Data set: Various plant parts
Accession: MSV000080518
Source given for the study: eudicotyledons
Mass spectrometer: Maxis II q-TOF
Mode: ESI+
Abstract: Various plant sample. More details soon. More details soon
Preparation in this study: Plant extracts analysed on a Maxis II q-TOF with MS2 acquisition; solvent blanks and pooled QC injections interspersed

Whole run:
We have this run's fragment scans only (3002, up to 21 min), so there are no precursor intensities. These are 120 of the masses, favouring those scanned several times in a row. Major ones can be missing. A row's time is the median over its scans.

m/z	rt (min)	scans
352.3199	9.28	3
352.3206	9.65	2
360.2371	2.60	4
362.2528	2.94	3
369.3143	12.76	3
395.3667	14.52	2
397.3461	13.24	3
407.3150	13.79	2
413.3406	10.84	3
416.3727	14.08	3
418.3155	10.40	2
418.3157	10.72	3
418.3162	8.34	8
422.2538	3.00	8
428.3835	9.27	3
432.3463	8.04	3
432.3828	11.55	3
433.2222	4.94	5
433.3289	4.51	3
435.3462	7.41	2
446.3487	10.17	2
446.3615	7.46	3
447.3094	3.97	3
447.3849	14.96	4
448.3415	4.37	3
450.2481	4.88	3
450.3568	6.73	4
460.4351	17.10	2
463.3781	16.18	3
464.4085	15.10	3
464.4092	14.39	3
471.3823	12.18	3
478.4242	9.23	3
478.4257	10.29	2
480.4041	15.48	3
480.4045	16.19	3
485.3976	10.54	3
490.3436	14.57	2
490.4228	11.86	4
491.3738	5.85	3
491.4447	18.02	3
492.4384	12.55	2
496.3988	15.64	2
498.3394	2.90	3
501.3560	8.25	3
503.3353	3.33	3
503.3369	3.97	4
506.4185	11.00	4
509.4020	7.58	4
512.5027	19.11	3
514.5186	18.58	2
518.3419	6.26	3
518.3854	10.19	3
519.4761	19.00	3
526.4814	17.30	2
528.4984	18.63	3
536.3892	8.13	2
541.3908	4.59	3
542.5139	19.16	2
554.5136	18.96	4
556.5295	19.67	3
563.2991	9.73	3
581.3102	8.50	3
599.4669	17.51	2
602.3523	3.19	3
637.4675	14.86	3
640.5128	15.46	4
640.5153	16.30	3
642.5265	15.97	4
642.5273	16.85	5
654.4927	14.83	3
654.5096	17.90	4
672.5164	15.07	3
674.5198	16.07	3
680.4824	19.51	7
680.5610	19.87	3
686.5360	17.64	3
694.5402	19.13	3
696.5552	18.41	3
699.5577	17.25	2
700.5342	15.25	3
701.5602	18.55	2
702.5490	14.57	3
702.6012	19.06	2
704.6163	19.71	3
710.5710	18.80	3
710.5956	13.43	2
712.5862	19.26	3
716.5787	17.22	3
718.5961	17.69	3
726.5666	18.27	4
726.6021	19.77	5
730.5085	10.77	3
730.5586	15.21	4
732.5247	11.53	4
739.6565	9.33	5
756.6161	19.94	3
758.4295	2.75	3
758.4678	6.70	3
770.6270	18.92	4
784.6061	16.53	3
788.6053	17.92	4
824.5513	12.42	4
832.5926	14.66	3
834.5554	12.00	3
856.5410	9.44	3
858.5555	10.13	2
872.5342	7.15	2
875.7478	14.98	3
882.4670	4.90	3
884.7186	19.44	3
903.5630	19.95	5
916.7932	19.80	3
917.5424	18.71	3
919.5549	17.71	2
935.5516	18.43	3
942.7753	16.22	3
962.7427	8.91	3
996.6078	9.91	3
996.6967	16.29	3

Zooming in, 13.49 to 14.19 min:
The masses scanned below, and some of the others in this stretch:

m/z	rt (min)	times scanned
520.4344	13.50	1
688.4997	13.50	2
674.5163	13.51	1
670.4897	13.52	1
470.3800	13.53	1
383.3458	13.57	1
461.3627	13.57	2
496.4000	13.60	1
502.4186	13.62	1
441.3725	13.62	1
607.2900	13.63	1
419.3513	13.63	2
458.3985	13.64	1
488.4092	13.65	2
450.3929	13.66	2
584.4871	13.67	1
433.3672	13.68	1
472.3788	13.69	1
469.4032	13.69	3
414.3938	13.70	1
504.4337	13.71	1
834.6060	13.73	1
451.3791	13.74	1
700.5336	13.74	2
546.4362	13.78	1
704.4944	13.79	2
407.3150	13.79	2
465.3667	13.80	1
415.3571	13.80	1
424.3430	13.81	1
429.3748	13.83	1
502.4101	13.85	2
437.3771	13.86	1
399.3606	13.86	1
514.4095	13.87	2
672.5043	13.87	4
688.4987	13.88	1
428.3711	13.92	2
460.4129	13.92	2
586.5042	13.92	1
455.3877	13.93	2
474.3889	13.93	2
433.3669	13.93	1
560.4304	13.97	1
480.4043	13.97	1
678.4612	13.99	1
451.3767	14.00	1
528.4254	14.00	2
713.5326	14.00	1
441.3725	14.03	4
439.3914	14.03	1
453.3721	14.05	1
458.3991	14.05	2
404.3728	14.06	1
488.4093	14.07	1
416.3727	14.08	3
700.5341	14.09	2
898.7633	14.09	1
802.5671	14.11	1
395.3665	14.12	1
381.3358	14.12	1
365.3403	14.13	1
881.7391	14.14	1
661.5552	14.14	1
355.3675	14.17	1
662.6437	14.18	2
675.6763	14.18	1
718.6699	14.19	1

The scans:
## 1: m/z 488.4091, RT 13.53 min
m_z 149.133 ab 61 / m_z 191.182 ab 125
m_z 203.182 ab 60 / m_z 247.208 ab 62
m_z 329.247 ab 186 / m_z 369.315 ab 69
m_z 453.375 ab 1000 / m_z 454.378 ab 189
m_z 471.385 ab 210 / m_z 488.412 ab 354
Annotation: Peaks explained: 471.385 C31H51O3+, 453.375 C31H49O2+, 329.247 C22H33O2+. Likely formula C31H50O3 ([M+NH4]+, ion C31H54NO3+).

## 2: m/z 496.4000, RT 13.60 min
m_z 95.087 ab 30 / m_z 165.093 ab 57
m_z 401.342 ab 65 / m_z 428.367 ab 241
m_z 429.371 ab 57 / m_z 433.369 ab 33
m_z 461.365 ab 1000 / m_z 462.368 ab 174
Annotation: Losses from the precursor: H2O + NH3 to 461.365. Assigned ions: 461.365 C29H49O4+, 401.342 C27H45O2+. Likely formula C29H50O5 ([M+NH4]+, ion C29H54NO5+).

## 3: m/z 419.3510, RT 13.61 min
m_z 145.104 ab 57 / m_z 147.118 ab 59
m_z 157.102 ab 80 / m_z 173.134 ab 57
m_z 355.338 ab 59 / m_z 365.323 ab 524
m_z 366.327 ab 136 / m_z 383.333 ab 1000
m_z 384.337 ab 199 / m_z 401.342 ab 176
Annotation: Likely formula C27H46O3 ([M+H]+, ion C27H47O3+).

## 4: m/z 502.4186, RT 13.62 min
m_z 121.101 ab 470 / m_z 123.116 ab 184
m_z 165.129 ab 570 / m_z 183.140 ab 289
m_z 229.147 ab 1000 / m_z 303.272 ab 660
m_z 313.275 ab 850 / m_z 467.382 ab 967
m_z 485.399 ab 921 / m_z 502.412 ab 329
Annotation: Losses from the precursor: H2O + NH3 to 467.382.

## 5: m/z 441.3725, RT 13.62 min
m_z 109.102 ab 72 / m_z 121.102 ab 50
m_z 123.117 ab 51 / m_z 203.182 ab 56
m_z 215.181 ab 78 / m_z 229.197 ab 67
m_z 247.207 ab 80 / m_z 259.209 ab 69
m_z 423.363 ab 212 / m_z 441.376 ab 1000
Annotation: Fragment formulas: 423.363 C30H47O+, 247.207 C17H27O+, 229.197 C17H25+, 215.181 C16H23+, 109.102 C8H13+. Composition C30H49O2+; not identified further.
Chance of each structure for C30H48O2 [M+H]+: 0.15 Soyaspongenol C, CC1(C)C=CC2(C)CCC3(C)C(=CCC4C5(C)CCC(O)C(C)(CO)C5CCC43C)C2C1; 0.85 other

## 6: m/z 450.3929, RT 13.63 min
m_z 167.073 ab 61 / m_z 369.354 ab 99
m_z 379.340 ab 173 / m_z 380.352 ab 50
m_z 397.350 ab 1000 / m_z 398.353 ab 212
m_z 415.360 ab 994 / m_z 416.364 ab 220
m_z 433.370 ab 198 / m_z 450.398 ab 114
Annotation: Fragment formulas: 433.370 C28H49O3+, 415.360 C28H47O2+, 397.350 C28H45O+, 369.354 C27H45+. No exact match. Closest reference: cholestan-6-oxo-3,5-diol (LMST01010126), CC(C)CCCC(C)C1CCC2C3CC(=O)C4(O)CC(O)CCC4(C)C3CCC12C ([M+NH4]+ 436.3785), shifted by +14.0157 (+CH2). (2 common, 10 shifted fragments) Likely C28H48O3, observed as [M+NH4]+. The link is tentative.

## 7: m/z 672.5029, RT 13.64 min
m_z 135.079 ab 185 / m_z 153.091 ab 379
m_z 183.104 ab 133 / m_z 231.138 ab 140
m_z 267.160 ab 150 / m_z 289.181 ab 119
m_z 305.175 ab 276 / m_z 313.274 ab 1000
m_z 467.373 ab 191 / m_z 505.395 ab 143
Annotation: Ion formula probably C37H70NO9+. This scan alone may not settle the call.

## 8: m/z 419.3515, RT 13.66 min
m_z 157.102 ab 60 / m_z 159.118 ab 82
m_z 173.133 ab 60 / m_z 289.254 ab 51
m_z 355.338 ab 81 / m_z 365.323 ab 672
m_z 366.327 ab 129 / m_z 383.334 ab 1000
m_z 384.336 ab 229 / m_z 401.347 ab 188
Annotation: Likely formula C27H46O3 ([M+H]+, ion C27H47O3+).

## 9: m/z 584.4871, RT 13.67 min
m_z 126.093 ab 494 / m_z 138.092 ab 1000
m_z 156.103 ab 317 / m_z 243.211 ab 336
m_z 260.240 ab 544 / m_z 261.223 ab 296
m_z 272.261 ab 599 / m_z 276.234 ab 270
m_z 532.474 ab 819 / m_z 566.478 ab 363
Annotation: Losses from the precursor: H2O to 566.478. Assigned product ions: 260.240 C18H30N+, 138.092 C8H12NO+. Likely formula C34H65NO6 ([M+H]+, ion C34H66NO6+).

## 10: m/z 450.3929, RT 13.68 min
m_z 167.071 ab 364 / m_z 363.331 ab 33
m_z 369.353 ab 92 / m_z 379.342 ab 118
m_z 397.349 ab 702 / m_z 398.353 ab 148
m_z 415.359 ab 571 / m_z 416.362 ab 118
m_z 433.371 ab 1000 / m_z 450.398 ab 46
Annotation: Fragments: 433.371 C28H49O3+, 397.349 C28H45O+. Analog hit: cholestan-6-oxo-3,5-diol (LMST01010126) | CC(C)CCCC(C)C1CCC2C3CC(=O)C4(O)CC(O)CCC4(C)C3CCC12C | [M+NH4]+ | delta +14.0157 | +CH2. (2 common, 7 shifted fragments) Formula C28H48O3, [M+NH4]+. The link is tentative.

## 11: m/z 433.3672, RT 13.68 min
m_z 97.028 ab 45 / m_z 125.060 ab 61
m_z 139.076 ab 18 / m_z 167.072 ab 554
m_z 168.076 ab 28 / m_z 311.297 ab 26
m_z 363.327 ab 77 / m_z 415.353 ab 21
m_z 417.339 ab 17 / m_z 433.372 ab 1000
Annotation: Elutes with scan 6, and together they fit one molecule, C28H48O3, as [M+NH4]+ there and [M+H]+ here. So this ion is probably C28H49O3+.

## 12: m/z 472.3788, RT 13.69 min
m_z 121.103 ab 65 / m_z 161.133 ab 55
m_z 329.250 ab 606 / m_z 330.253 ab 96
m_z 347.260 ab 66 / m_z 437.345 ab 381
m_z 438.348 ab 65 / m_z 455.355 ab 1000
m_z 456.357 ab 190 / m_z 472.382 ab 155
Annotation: Losses from the precursor: NH3 to 455.355. Composition C28H51NNaO3+; not identified further. This ion alone may not settle the call.

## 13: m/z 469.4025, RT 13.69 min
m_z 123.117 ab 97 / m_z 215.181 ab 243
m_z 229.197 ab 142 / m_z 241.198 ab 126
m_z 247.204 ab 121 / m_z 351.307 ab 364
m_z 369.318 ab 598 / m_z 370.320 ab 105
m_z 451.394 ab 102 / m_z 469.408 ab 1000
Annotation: Losses from the precursor: H2O to 451.394. Ion formula probably C32H53O2+. This scan alone may not settle the call.
Chance of each structure for C32H52O2 [M+H]+: 0.07 beta-amyrin acetate, CC(=O)OC1CCC2(C)C(CCC3(C)C2CC=C2C4CC(C)(C)CCC4(C)CCC23C)C1(C)C; 0.06 CC(=O)OC1CCC2(C)C(CCC3(C)C2CC=C2C4C(C)C(C)CCC4(C)CCC23C)C1(C)C; 0.87 other

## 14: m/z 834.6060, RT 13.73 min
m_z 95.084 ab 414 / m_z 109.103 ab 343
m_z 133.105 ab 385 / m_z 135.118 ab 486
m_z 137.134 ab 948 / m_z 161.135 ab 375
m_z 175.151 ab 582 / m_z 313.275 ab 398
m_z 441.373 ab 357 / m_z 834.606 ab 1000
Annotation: Unassigned.

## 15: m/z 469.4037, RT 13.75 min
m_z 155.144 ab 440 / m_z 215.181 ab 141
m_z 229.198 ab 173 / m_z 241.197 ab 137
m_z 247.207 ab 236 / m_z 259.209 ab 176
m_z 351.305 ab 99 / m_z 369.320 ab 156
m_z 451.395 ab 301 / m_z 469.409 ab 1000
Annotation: Fragment formulas: 451.395 C32H51O+, 351.305 C26H39+, 247.207 C17H27O+, 241.197 C18H25+, 215.181 C16H23+, 155.144 C10H19O+. Ion formula probably C32H53O2+.

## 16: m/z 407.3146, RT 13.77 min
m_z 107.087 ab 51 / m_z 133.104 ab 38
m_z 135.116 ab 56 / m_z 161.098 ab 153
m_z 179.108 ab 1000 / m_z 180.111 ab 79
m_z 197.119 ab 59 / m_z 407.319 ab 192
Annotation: Fragment formulas: 197.119 C11H17O3+, 179.108 C11H15O2+. Likely formula C25H42O4 ([M+H]+, ion C25H43O4+).
Chance of each structure for C25H42O4 [M+H]+: 0.21 CCCCCCCCCCCCCC(=O)OC1CC(C)(C)C2=CC(=O)OC2(C)C1 (in silico); 0.79 other

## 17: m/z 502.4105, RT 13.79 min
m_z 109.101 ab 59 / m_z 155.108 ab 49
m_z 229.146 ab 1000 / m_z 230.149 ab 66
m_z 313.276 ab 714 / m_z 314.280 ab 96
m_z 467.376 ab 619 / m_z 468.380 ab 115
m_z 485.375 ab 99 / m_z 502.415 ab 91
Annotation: Assigned ions: 467.376 C28H51O5+, 313.276 C19H37O3+. Composition C28H56NO6+; not identified further.

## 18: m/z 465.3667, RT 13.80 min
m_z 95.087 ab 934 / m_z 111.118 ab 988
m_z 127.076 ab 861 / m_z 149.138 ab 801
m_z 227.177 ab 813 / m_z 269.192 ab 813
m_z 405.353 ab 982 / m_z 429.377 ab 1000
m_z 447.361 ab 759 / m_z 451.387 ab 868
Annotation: Ion formula probably C30H50NaO2+. This ion alone may not settle the call.

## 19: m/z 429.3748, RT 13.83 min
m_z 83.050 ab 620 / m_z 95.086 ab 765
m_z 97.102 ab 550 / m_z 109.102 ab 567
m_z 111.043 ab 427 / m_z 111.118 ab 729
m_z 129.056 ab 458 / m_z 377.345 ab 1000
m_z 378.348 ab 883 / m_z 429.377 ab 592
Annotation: Ion formula probably C29H49O2+. This scan alone may not settle the call.

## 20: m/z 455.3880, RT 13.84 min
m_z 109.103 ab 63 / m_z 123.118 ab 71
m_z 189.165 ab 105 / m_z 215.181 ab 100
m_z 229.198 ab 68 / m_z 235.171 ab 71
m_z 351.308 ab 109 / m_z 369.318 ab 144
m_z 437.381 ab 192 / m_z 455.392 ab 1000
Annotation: Assigned product ions: 437.381 C31H49O+, 369.318 C26H41O+, 189.165 C14H21+. Composition C31H51O2+; not identified further.

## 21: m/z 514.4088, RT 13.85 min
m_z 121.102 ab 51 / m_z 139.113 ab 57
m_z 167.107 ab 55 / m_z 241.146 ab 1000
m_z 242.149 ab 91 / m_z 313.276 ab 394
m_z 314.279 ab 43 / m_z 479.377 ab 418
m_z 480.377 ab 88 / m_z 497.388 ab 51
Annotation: Fragment formulas: 479.377 C29H51O5+, 313.276 C19H37O3+. Composition C29H56NO6+; not identified further.

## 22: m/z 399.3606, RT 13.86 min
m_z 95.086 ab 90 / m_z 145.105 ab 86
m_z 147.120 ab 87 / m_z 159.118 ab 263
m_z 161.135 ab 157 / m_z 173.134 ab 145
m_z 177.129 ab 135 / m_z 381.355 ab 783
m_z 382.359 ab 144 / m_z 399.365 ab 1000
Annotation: Assigned ions: 381.355 C28H45+, 177.129 C12H17O+, 173.134 C13H17+, 95.086 C7H11+. Composition C28H47O+; not identified further.
Chance of each structure: 0.09 ergosta-5,7-dien-3betabeta-ol, CC(C)C(C)CCC(C)C1CCC2C3=CC=C4CC(O)CCC4(C)C3CCC21C as [M+H]+; 0.03 CC(C)C(C)CCC(C)C1CCC2C3C(O)C(O)C4CC(O)CCC4(C)C3CCC12C as [M+H-2H2O]+ (in silico); 0.88 other

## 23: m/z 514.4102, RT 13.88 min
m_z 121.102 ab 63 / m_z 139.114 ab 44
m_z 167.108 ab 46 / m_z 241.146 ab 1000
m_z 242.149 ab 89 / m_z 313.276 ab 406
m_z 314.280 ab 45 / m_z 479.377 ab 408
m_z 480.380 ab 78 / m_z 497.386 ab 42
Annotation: Fragment formulas: 479.377 C29H51O5+, 313.276 C19H37O3+. Composition C29H56NO6+; not identified further.

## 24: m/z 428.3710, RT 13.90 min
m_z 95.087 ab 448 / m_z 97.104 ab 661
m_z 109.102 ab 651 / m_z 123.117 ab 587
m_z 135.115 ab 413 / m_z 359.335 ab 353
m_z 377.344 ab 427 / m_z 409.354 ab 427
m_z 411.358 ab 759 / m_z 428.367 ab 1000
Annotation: Fragments with one fitting formula: 109.102 C8H13+, 95.087 C7H11+.

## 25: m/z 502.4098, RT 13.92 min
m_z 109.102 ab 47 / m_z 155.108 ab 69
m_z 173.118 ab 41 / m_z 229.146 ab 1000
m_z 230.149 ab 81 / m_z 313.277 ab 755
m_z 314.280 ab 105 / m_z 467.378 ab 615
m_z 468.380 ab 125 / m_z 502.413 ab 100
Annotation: Assigned product ions: 313.277 C19H37O3+, 155.108 C9H15O2+, 109.102 C8H13+. Composition C28H56NO6+; not identified further. Class: Glycerolipids.

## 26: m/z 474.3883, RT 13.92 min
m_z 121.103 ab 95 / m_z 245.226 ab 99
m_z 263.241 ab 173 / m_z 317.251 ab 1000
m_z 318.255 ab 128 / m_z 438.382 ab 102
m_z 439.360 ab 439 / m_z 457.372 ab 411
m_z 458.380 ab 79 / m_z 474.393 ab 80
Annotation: Peaks explained: 457.372 C30H49O3+, 439.360 C30H47O2+, 245.226 C18H29+. Likely formula C30H48O3 ([M+NH4]+, ion C30H52NO3+). Some main peaks are unassigned, so the spectrum may be mixed.

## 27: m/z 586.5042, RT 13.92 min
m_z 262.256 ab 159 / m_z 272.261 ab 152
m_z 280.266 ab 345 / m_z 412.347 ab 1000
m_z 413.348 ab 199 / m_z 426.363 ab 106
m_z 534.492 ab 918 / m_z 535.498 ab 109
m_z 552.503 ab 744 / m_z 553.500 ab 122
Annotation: Fragment formulas: 280.266 C18H34NO+, 272.261 C16H34NO2+. Ion formula probably C34H68NO6+.

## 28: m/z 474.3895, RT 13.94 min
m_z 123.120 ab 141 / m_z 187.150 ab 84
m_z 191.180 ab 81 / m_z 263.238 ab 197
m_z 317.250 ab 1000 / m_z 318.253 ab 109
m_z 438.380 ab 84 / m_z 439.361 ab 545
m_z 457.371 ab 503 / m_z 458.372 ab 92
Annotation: Likely formula C30H48O3 ([M+NH4]+, ion C30H52NO3+).

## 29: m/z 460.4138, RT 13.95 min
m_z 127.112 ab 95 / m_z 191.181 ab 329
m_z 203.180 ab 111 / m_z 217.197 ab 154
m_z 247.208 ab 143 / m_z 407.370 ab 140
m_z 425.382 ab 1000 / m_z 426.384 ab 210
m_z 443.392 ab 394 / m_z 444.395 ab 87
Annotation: Assigned ions: 443.392 C30H51O2+, 425.382 C30H49O+, 191.181 C14H23+. Likely formula C30H50O2 ([M+NH4]+, ion C30H54NO2+).

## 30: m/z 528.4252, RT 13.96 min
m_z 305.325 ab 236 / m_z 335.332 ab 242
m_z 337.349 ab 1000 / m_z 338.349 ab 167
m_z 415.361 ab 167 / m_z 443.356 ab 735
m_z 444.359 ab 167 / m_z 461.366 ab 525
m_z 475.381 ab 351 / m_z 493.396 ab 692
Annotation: Likely formula C30H54O6 ([M+NH4]+, ion C30H58NO6+).

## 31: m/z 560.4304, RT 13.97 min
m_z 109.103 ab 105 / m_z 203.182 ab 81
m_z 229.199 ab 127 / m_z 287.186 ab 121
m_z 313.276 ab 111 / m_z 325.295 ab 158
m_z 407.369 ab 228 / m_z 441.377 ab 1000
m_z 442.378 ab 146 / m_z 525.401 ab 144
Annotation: Fragments: 441.377 C30H49O2+, 407.369 C30H47+, 287.186 C15H27O5+. Ion formula probably C34H58NO5+.
Chance of each structure for C34H54O5 [M+NH4]+: 0.13 CC1(C)CCC23CCC4(C)C(CCC5C6(C)CCC(OC(=O)CCC(=O)O)C(C)(C)C6CCC54C)C2C1OC3; 0.06 C=C(C)C1CCC2(C(=O)OCC(=O)OCC)CCC3(C)C(CCC4C5(C)CCC(O)C(C)(C)C5CCC43C)C12; 0.06 C=C(C)C1CCC2(CO)CCC3(C)C(CCC4C5(C)CCC(OC(=O)CCC(=O)O)C(C)(C)C5CCC43C)C12; 0.75 other

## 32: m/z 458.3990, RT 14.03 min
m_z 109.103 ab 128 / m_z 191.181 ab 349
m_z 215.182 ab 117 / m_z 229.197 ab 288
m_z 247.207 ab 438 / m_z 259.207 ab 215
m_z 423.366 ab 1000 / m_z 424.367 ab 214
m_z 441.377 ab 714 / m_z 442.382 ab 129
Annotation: Fragment formulas: 423.366 C30H47O+, 247.207 C17H27O+. Likely formula C30H48O2 ([M+NH4]+, ion C30H52NO2+).

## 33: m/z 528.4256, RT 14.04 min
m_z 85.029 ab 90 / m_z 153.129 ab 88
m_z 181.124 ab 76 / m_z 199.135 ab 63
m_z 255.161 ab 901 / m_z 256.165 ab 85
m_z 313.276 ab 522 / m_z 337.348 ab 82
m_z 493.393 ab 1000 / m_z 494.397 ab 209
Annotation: Peaks explained: 493.393 C30H53O5+, 313.276 C19H37O3+, 85.029 C4H5O2+. Composition C30H58NO6+; not identified further. Class: Glycerolipids.

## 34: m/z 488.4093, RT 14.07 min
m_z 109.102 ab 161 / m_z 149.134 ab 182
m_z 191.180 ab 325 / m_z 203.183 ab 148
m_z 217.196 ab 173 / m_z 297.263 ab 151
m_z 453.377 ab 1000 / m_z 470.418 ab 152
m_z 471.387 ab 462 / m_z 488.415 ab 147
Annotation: Assigned ions: 471.387 C31H51O3+, 453.377 C31H49O2+, 217.196 C16H25+, 191.180 C14H23+, 109.102 C8H13+. Likely formula C31H50O3 ([M+NH4]+, ion C31H54NO3+).

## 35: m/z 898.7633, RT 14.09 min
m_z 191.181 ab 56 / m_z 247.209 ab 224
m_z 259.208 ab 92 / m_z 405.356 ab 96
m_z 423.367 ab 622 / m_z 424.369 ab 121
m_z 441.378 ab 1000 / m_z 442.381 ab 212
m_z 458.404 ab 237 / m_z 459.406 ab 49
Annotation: Elutes with scan 32, and the two masses fit one molecule, C30H48O2, as [M+NH4]+ there and [2M+NH4]+ here. The ion is then C60H100NO4+.

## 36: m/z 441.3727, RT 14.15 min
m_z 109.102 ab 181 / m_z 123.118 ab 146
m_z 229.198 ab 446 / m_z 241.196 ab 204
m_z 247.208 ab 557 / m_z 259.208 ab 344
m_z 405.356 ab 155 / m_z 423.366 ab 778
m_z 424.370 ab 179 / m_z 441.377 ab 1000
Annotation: Peaks explained: 423.366 C30H47O+, 241.196 C18H25+, 109.102 C8H13+. Composition C30H49O2+; not identified further.

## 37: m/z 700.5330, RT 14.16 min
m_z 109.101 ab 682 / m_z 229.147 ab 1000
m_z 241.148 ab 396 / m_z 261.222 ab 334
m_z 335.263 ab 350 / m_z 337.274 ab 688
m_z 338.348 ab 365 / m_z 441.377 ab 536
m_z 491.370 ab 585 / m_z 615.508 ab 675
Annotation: Unassigned.

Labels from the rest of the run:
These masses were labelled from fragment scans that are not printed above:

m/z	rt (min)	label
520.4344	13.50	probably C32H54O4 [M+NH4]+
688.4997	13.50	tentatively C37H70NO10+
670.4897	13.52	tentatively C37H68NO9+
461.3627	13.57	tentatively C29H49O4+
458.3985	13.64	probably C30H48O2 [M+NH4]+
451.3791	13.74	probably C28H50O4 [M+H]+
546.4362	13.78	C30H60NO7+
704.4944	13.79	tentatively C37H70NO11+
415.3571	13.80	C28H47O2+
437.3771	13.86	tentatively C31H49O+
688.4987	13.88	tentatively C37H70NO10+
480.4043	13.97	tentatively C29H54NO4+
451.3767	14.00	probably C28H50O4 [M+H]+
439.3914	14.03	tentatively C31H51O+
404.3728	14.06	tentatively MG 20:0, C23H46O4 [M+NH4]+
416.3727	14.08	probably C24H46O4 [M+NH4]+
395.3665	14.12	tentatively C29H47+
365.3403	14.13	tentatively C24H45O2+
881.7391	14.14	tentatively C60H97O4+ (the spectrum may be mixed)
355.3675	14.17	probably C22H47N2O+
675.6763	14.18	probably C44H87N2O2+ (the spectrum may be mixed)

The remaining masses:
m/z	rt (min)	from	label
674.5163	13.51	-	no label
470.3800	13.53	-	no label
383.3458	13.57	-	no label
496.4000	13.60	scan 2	probably C29H50O5 [M+NH4]+
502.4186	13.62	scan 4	no label
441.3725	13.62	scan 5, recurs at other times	C30H49O2+ (perhaps background, or a peak's tail)
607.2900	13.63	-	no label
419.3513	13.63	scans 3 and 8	probably C27H46O3 [M+H]+
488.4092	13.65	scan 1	probably C31H50O3 [M+NH4]+
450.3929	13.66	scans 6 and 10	probably C28H48O3 [M+NH4]+
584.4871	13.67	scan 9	probably C34H65NO6 [M+H]+
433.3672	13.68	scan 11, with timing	probably [M+H]+ of the molecule that gives 450.3929 (C28H48O3)
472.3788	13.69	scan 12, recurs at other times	probably C28H51NNaO3+ (perhaps background, or a peak's tail)
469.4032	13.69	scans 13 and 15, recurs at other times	tentatively C32H53O2+ (perhaps background, or a peak's tail)
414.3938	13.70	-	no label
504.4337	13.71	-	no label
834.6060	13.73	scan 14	no label
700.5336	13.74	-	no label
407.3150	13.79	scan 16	probably C25H42O4 [M+H]+
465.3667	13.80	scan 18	tentatively C30H50NaO2+
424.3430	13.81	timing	probably [M+NH4]+ of the molecule that gives 407.3150 (C25H42O4)
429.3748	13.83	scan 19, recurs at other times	tentatively C29H49O2+ (perhaps background, or a peak's tail)
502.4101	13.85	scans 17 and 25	C28H56NO6+
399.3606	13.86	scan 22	C28H47O+
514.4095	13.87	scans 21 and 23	C29H56NO6+
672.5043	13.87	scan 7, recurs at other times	tentatively C37H70NO9+ (perhaps background, or a peak's tail)
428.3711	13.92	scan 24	no label
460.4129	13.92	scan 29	probably C30H50O2 [M+NH4]+
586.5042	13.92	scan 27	tentatively C34H68NO6+
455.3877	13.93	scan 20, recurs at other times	C31H51O2+ (perhaps background, or a peak's tail)
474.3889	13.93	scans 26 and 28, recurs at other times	probably C30H48O3 [M+NH4]+ (the spectrum may be mixed) (perhaps background, or a peak's tail)
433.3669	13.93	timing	probably [M+H-H2O]+ of the molecule that gives 451.3767 (C28H50O4)
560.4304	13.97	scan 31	tentatively C34H58NO5+
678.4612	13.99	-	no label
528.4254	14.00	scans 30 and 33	probably C30H54O6 [M+NH4]+
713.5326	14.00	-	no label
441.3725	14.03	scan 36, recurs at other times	probably C30H49O2+ (perhaps background, or a peak's tail)
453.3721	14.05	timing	probably [M+H-H2O]+ of the molecule that gives 488.4093 (C31H50O3)
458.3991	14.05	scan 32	probably C30H48O2 [M+NH4]+
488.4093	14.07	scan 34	probably C31H50O3 [M+NH4]+
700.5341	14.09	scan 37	no label
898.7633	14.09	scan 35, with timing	probably [2M+NH4]+ of the molecule that gives 458.3991 (C30H48O2)
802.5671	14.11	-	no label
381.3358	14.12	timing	probably [M+H-H2O]+ of the molecule that gives 416.3727 (C24H46O4)
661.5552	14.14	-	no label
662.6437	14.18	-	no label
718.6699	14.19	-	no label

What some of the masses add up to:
- At 13.66 min, 2 masses probably come from one molecule, C28H48O3: 450.3929 [M+NH4]+ and 433.3672 [M+H]+.
- At 13.79 min, 2 masses probably come from one molecule, C25H42O4: 407.3150 [M+H]+ and 424.3430 [M+NH4]+.
- At 14.00 min, 2 masses probably come from one molecule, C28H50O4: 451.3767 [M+H]+ and 433.3669 [M+H-H2O]+.
- At 14.05 min, 2 masses probably come from one molecule, C30H48O2: 458.3991 [M+NH4]+ and 898.7633 [2M+NH4]+.
- At 14.07 min, 2 masses probably come from one molecule, C31H50O3: 488.4093 [M+NH4]+ and 453.3721 [M+H-H2O]+.
- At 14.08 min, 2 masses probably come from one molecule, C24H46O4: 416.3727 [M+NH4]+ and 381.3358 [M+H-H2O]+.